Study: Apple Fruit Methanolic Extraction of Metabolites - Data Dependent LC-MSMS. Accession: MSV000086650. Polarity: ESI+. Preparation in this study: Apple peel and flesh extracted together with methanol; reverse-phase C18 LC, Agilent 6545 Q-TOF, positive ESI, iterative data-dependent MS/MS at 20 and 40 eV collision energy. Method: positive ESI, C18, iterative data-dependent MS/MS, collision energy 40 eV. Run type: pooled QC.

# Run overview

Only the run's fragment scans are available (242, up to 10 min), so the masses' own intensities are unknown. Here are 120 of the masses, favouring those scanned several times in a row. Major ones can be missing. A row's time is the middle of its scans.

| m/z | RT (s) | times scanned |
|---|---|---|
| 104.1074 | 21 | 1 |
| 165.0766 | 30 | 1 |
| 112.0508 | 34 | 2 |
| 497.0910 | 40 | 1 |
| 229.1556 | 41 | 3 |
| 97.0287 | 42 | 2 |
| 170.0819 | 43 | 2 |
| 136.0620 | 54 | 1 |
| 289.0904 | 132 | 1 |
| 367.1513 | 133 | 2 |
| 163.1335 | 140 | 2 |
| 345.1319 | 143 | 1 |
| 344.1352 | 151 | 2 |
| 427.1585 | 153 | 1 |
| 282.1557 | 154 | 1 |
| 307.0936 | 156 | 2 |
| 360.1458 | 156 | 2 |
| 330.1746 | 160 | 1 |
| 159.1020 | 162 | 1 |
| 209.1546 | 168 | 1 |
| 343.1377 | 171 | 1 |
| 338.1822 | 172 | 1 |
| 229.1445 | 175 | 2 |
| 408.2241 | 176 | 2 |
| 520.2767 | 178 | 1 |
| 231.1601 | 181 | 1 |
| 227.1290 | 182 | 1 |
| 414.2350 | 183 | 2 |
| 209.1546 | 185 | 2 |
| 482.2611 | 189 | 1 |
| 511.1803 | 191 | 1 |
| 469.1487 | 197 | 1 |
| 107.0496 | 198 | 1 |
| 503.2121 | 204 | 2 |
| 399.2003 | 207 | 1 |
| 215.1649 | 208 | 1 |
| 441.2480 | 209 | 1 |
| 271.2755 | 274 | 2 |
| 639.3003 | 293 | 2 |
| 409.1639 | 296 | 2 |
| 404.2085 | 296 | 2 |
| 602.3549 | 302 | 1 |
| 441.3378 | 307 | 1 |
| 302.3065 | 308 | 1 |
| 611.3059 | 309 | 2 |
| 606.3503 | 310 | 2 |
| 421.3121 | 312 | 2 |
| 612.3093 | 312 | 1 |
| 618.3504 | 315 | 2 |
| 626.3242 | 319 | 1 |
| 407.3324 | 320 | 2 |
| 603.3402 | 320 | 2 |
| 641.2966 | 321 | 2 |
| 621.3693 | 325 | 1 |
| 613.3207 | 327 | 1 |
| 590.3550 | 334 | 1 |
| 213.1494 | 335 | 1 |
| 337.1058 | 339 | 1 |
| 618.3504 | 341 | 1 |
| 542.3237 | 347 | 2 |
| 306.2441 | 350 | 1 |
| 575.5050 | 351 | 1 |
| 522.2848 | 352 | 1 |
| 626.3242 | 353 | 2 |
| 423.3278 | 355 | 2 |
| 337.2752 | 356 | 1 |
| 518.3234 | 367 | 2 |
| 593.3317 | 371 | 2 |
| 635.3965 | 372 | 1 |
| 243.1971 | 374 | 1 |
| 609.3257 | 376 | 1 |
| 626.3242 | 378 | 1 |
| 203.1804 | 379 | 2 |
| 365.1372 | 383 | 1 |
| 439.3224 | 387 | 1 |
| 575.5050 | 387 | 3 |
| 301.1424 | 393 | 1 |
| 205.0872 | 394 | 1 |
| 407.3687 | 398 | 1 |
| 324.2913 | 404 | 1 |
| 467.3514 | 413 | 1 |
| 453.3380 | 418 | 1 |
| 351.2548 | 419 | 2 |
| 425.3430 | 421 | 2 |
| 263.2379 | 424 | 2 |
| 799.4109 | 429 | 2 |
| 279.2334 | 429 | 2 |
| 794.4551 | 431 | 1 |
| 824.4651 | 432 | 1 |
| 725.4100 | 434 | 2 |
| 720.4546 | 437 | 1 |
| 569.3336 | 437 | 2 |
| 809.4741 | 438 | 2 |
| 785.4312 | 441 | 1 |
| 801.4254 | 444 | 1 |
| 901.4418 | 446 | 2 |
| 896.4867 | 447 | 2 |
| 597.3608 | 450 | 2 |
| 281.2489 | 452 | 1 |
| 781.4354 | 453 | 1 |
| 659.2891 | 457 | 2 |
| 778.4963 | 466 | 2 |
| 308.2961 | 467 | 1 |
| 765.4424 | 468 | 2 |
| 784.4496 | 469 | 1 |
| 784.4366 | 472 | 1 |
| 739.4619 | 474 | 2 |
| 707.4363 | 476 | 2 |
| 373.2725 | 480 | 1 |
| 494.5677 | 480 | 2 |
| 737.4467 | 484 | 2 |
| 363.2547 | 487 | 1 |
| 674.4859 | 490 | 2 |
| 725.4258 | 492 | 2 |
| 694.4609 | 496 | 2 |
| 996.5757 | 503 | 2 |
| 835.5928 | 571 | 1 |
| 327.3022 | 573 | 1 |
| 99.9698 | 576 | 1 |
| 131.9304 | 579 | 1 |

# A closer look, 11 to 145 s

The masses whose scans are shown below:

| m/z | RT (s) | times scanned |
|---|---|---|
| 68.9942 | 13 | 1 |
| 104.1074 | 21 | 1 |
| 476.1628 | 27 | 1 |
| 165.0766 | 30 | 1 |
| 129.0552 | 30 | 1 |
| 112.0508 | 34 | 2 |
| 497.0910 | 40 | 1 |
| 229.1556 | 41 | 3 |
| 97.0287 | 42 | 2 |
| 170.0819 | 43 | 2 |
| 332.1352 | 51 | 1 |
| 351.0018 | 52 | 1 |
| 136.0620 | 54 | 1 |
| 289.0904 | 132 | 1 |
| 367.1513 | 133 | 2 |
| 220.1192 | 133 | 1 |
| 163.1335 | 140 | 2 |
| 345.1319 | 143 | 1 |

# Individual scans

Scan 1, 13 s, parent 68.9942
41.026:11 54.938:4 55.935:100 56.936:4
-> Reads as inorganic or metal-containing ion. Estimated probability 0.80.

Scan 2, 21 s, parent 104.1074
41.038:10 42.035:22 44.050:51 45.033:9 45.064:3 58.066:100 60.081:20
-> Putatively Choline (C5H14NO, [M]+): [N+](C)(C)(C)CCO. (Organic nitrogen compounds / Organonitrogen compounds)

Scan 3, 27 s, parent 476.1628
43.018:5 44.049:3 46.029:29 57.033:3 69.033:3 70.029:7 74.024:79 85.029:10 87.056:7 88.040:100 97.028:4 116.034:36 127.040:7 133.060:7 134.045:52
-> Low-mass fragments fit 127.040 C6H7O3+, 116.034 C4H6NO3+, 88.040 C3H6NO2+, 85.029 C4H5O2+, 74.024 C2H4NO2+.

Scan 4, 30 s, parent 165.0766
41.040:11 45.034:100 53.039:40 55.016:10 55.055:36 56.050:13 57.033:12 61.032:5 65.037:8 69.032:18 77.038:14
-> Likely formula C6H12O5 ([M+H]+, ion C6H13O5+). Estimated probability 0.92.
Possible structures for C6H12O5 [M+H]+ (probability): 0.25 2-[(1R)-1,2-dihydroxyethyl]oxolane-3,4-diol, OCC(O)C1OCC(O)C1O | 0.14 1,5-anhydro-glucitol, OCC1OCC(O)C(O)C1O | 0.05 1-[(2R)-oxiran-2-yl]butane-1,2,3,4-tetrol, OCC(O)C(O)C(O)C1CO1 | 0.56 not listed

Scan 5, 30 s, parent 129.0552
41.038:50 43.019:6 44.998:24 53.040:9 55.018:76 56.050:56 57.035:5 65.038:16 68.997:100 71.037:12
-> Ion formula C6H9O3+; adduct and structure open. Estimated probability 0.95.
Possible structures for C6H8O3 [M+H]+ (probability): 0.09 2,6-dioxabicyclo[2.2.2]octan-3-one, O=C1OC2CCC1CO2 | 0.04 Dihydrophloroglucinol, O=C1C=C(O)CC(O)C1 | 0.87 not listed

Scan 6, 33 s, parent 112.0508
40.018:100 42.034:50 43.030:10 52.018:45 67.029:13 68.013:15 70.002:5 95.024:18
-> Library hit: Cytosine; C4H5N3O; [M+H]+; Nc1cc[nH]c(=O)n1. Compound class: Diazines.

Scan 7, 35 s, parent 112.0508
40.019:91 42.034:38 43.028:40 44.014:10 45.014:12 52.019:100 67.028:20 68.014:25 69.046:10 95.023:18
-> Level 2: Cytosine | C4H5N3O | [M+H]+ | Nc1cc[nH]c(=O)n1. (Diazines)

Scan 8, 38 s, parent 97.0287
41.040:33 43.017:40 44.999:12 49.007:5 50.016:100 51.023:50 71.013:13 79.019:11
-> Ion formula C5H5O2+; adduct and structure open. Estimated probability 1.00.
Possible structures for C5H4O2 [M+H]+ (probability): 0.45 Furfural, O=Cc1ccco1 | 0.09 2-Pyrone, O=c1cccco1 | 0.07 4-Pyrone, O=c1ccocc1 | 0.39 not listed

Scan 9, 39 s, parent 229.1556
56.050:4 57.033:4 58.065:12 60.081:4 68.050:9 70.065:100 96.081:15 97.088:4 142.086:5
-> Ion formula C11H21N2O3+; adduct and structure open. Estimated probability 0.99. Class: Carboxylic acids and derivatives.

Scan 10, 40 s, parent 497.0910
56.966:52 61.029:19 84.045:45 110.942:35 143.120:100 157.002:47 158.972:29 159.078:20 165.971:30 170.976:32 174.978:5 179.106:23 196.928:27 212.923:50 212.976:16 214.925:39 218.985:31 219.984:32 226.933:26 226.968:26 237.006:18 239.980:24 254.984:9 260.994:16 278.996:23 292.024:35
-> Low-mass fragments fit 84.045 C4H6NO+, 61.029 C2H5O2+. Possible markers: 84.045 (glutamate or glutamine fragment).

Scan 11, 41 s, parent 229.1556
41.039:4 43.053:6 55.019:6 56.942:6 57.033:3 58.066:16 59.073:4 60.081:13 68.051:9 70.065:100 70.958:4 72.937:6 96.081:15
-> Ion formula C11H21N2O3+; adduct and structure open. Estimated probability 0.99. Class: Carboxylic acids and derivatives.

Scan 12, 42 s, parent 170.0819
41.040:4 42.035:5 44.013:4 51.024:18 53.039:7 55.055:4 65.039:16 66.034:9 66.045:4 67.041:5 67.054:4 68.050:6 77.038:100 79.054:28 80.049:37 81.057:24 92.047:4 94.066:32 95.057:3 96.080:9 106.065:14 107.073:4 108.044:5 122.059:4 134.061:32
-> Tentative: pyridoxine (C8H11NO3, [M+H]+), Cc1ncc(CO)c(CO)c1O, or a close isomer. Compound class: Pyridines and derivatives.

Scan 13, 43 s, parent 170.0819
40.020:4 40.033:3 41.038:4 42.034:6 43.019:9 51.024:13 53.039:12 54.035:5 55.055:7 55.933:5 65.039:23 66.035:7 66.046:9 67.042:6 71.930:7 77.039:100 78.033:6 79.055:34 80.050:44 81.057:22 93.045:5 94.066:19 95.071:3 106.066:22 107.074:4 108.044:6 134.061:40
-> C8H11NO3, [M+H]+: pyridoxine or an isomer (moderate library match). Cc1ncc(CO)c(CO)c1O. Compound class: Organoheterocyclic compounds / Pyridines and derivatives.

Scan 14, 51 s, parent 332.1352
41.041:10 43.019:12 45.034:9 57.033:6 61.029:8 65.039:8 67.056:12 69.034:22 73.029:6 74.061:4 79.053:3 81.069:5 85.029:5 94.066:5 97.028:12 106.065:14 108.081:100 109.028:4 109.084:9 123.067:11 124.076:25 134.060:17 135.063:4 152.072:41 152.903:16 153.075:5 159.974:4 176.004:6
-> Likely formula C14H21NO8 ([M+H]+, ion C14H22NO8+). Estimated probability 0.80.
Possible structures for C14H21NO8 [M+H]+ (probability): 0.23 Pyridoxine + O-Hex, Cc1ncc(COC2OC(CO)C(O)C(O)C2O)c(CO)c1O | 0.19 Cc1ncc(COC2(CO)OC(CO)C(O)C2O)c(CO)c1O | 0.07 Cc1ncc(COCC2OC(O)C(O)C(O)C2O)c(CO)c1O | 0.51 not listed

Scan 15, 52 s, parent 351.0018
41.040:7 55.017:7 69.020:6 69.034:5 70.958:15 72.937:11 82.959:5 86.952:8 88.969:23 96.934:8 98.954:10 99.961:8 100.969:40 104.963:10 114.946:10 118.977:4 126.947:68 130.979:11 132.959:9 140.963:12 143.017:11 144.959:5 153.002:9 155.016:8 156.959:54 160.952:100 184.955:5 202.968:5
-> Reads as inorganic or metal-containing ion. Estimated probability 0.65.

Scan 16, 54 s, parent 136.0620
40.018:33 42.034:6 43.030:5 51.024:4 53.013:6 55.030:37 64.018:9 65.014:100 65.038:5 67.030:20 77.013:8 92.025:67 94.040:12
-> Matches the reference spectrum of Adenine. Formula C5H5N5, ion [M+H]+, structure Nc1ncnc2[nH]cnc12. (Organoheterocyclic compounds / Imidazopyrimidines)

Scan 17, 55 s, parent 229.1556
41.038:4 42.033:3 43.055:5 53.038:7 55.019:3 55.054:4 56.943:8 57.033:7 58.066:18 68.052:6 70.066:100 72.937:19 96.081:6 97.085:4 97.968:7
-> Ion formula C11H21N2O3+; adduct and structure open. Estimated probability 0.99. Class: Carboxylic acids and derivatives.

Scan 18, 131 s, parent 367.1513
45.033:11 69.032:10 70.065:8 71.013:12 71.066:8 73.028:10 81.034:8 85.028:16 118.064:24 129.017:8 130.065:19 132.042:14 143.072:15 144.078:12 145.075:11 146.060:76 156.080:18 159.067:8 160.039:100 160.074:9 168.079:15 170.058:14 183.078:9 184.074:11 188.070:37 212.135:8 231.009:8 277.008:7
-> Likely formula C17H22N2O7 ([M+H]+, ion C17H23N2O7+). Estimated probability 0.79.

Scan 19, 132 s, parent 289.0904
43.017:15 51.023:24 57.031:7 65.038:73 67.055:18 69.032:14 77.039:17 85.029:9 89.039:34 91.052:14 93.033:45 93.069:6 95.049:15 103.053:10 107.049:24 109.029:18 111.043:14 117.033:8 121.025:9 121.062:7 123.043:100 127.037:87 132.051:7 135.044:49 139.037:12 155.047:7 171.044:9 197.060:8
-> Mass differences fit C6H10O5 to 127.037. Low-mass fragments fit 109.029 C6H5O2+, 89.039 C7H5+, 67.055 C5H7+, 65.038 C5H5+, 51.023 C4H3+.

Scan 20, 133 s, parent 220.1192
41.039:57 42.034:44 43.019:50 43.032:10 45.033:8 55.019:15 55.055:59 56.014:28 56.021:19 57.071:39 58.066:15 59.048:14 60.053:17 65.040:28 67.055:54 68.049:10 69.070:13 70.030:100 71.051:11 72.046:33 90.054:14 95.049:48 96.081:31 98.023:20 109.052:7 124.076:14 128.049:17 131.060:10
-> [M+H]+ of C9H17NO5. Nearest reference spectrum pantothenic acid, CC(C)(CO)C(O)C(=O)NCCC(=O)O; the fit is partial, so an isomer is as likely. (Organic oxygen compounds > Organooxygen compounds)

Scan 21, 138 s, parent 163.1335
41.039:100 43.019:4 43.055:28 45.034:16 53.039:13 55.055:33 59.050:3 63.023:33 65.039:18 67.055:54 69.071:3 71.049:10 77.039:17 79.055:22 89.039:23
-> Likely formula C8H18O3 ([M+H]+, ion C8H19O3+). Estimated probability 0.88.

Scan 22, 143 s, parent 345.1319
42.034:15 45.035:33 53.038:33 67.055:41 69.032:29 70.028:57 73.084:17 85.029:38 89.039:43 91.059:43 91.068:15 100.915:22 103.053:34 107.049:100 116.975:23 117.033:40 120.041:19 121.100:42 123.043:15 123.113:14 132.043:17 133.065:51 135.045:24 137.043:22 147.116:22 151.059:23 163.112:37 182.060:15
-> Best ion formula, uncertain: C17H22NaO6+. Estimated probability 0.71.

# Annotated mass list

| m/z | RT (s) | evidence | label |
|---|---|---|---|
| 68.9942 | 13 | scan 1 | probably an inorganic or metal-containing ion |
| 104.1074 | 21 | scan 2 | putatively Choline, C5H14NO [M]+ |
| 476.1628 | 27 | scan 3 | unlabelled |
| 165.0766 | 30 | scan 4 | probably C6H12O5 [M+H]+ |
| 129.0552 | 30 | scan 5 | C6H9O3+ |
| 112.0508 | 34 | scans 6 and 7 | putatively Cytosine, C4H5N3O [M+H]+ |
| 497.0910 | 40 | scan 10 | unlabelled |
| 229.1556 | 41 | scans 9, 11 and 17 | C11H21N2O3+ |
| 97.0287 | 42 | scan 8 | C5H5O2+ |
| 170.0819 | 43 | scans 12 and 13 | tentatively pyridoxine or an isomer, C8H11NO3 [M+H]+ |
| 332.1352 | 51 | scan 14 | probably C14H21NO8 [M+H]+ |
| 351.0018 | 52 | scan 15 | probably an inorganic or metal-containing ion |
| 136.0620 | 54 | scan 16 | putatively Adenine, C5H5N5 [M+H]+ |
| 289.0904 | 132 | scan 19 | unlabelled |
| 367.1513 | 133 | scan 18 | probably C17H22N2O7 [M+H]+ |
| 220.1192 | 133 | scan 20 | tentatively pantothenic acid or an isomer, C9H17NO5 [M+H]+ |
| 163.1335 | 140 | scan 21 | probably C8H18O3 [M+H]+ |
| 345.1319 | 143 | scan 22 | tentatively C17H22NaO6+ |